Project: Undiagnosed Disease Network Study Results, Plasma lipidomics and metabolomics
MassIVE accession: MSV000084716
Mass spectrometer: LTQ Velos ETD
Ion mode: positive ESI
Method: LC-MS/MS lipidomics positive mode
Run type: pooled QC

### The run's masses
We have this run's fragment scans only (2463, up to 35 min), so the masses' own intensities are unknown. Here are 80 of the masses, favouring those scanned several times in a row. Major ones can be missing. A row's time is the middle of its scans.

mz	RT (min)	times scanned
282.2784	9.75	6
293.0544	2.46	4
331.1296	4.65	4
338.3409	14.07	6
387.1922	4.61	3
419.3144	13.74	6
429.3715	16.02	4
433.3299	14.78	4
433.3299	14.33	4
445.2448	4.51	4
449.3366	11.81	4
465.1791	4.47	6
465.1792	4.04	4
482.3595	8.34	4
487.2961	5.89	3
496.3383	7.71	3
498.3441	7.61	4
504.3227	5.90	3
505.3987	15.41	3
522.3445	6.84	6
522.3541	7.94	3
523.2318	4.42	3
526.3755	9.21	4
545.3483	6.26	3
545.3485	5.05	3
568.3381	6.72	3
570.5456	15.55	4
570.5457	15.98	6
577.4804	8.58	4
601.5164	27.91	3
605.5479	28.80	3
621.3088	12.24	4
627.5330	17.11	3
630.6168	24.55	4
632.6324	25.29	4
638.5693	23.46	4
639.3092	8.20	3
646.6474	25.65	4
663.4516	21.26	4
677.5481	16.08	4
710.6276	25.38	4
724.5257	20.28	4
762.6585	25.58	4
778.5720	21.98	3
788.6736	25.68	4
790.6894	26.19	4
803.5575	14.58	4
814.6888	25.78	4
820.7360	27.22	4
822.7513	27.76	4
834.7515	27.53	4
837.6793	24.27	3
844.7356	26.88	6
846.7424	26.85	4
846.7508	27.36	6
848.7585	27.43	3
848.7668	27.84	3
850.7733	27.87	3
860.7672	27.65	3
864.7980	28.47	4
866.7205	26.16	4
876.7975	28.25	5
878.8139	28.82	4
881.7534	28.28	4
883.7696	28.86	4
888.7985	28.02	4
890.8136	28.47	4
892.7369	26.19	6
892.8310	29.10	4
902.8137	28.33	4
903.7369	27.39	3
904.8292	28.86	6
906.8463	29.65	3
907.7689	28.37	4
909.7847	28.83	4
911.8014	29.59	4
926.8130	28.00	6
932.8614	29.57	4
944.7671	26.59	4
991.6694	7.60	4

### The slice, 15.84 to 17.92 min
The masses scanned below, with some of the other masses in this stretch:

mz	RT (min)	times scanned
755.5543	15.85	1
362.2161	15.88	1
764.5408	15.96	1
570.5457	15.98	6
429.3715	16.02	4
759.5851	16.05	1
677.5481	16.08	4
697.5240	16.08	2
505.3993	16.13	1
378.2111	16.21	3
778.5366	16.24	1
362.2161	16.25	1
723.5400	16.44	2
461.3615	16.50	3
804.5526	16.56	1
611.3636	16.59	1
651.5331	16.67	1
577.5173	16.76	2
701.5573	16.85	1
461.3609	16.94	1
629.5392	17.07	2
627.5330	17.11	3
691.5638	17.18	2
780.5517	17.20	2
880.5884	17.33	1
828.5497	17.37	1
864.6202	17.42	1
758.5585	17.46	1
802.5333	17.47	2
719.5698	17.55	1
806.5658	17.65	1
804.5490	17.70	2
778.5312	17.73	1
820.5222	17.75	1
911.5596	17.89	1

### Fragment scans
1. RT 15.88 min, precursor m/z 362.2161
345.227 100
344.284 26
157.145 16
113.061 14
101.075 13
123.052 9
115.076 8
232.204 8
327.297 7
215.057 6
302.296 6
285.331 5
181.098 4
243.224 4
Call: Ion formula C17H32NO7+; adduct and structure open. This scan alone may not settle the call.

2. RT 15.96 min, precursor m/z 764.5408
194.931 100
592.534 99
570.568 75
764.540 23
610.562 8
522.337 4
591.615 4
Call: Ion formula probably C40H79NO10P+.
Peak formulas, by exact mass:
764.540 precursor
194.931 C3O8P+

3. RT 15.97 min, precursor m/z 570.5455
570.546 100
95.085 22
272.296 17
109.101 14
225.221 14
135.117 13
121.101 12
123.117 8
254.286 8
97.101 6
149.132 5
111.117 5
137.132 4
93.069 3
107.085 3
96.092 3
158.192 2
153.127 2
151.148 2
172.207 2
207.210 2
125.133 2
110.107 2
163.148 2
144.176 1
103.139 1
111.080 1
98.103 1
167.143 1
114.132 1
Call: Low-mass fragments fit 163.148 C12H19+, 153.127 C10H17O+, 151.148 C11H19+, 149.132 C11H17+, 137.132 C10H17+, 135.117 C10H15+, 125.133 C9H17+, 123.117 C9H15+, 121.101 C9H13+, 111.117 C8H15+, 109.101 C8H13+, 107.085 C8H11+, 97.101 C7H13+, 95.085 C7H11+, 93.069 C7H9+.

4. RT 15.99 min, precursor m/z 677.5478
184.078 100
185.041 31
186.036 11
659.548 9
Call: Ion formula probably C37H76N2O6P+. What was isolated is the M+2 isotope of that ion.

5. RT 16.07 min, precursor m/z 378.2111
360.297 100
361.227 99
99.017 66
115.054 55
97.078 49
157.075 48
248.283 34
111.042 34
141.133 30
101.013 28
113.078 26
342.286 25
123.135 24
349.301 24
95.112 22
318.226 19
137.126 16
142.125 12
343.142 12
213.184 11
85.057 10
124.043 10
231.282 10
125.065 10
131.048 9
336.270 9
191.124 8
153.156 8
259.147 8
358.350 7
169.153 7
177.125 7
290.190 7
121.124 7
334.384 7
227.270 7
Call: Ion formula probably C17H32NO8+. This scan alone may not settle the call.

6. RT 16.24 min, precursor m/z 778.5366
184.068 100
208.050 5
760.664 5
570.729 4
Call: Ion formula C44H77NO8P+; adduct and structure open. Much of the strong signal is not assigned to this ion.

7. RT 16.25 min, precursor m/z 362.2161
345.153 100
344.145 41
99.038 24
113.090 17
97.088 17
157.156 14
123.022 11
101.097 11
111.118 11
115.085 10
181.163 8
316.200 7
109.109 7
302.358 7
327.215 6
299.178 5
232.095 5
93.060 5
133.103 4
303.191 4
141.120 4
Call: Ion formula C17H32NO7+; adduct and structure open. This scan alone may not settle the call.

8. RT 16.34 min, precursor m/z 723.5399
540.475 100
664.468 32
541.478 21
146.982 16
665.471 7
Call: Tentatively the lipid SM 34:2;O2 (C39H77N2O6P, [M+Na]+). Estimated probability 0.53.
Peak formulas, by exact mass:
664.468 C36H68NNaO6P+ (loss of C3H9N)
146.982 C2H5NaO4P+

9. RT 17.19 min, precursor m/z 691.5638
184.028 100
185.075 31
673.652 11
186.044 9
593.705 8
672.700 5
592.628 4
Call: Likely inorganic or metal-containing ion. This scan alone may not settle the call. Estimated probability 0.70.

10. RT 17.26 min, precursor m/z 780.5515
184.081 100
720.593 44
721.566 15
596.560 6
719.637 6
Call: Ion formula probably C44H79NO8P+. This scan alone may not settle the call.

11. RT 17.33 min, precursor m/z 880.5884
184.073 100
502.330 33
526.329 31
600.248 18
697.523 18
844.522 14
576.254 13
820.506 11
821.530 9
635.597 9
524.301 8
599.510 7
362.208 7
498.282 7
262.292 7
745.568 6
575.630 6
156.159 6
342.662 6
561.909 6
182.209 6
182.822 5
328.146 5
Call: Ion formula probably C45H87NO13P+. This scan alone may not settle the call. Estimated probability 0.69.
Peak formulas, by exact mass:
820.506 C42H77O13P+•
697.523 C40H73O9+ (loss of C5H14NO4P)
635.597 C41H79O4+
502.330 C26H49NO6P+
498.282 C22H45NO9P+
362.208 C17H33NO5P+
184.073 C5H15NO4P+

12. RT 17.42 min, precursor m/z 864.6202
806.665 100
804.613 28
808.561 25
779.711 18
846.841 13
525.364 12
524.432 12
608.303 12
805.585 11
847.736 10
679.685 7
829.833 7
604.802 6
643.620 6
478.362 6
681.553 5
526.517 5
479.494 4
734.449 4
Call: Ion formula probably C46H90NO11S+. This scan alone may not settle the call. Much of the strong signal is not assigned to this ion.

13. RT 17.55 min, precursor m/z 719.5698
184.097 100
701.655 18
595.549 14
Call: Ion C39H80N2O7P+, likely [M+H]+ of C39H79N2O7P; structure open. This scan alone may not settle the call. Estimated probability 0.73.
Peak formulas, by exact mass:
184.097 C9H14NO3+

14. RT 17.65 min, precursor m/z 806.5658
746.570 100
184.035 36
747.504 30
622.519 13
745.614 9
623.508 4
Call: Ion formula probably C46H81NO8P+. This scan alone may not settle the call.

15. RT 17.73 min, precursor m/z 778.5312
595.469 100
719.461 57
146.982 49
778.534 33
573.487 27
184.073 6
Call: Ion formula probably C42H78NNaO8P+. Estimated probability 0.51. Likely class: Glycerophospholipids.
Peak formulas, by exact mass:
778.534 precursor
719.461 C39H69NaO8P+ (loss of C3H9N)
573.487 C37H65O4+
146.982 C2H5NaO4P+

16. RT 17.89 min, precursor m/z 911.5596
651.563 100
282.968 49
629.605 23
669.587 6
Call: Probably PI 38:3, C47H85O13P, as [M+Na]+. This scan alone may not settle the call. Estimated probability 0.90.
Peak formulas, by exact mass:
629.605 C39H81O5+

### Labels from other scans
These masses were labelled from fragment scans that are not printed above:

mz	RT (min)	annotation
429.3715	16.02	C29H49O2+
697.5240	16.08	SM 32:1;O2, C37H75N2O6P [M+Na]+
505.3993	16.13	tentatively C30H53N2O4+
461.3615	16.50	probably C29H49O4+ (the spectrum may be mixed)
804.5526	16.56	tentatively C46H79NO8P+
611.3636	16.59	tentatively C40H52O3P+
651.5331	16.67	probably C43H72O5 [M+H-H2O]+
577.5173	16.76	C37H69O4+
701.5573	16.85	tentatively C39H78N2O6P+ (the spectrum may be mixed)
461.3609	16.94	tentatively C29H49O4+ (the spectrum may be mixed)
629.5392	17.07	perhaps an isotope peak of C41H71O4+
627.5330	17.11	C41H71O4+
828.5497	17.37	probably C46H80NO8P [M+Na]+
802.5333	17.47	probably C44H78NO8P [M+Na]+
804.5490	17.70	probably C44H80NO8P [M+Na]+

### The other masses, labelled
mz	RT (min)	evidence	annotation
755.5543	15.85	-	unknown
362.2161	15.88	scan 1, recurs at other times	probably C17H32NO7+ (perhaps background, or a peak's tail)
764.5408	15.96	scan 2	tentatively C40H79NO10P+
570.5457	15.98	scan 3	unknown
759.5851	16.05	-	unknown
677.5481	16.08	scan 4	perhaps an isotope peak of C37H76N2O6P+
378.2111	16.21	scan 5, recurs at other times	tentatively C17H32NO8+ (perhaps background, or a peak's tail)
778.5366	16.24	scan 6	probably C44H77NO8P+ (the spectrum may be mixed)
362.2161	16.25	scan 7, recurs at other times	probably C17H32NO7+ (perhaps background, or a peak's tail)
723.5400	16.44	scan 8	tentatively SM 34:2;O2, C39H77N2O6P [M+Na]+
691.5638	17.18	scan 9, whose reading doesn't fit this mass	unknown
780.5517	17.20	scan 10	tentatively C44H79NO8P+
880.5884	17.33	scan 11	tentatively C45H87NO13P+
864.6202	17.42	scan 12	tentatively C46H90NO11S+ (the spectrum may be mixed)
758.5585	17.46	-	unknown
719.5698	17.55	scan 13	probably C39H79N2O7P [M+H]+
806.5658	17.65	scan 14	tentatively C46H81NO8P+
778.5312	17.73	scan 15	tentatively C42H78NNaO8P+
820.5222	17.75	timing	probably [M+K]+ of the molecule that gives 804.5490 (C44H80NO8P)
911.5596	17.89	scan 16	likely PI 38:3, C47H85O13P [M+Na]+

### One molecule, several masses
- At 17.70 min, 2 masses probably come from one molecule, C44H80NO8P: 804.5490 [M+Na]+ and 820.5222 [M+K]+.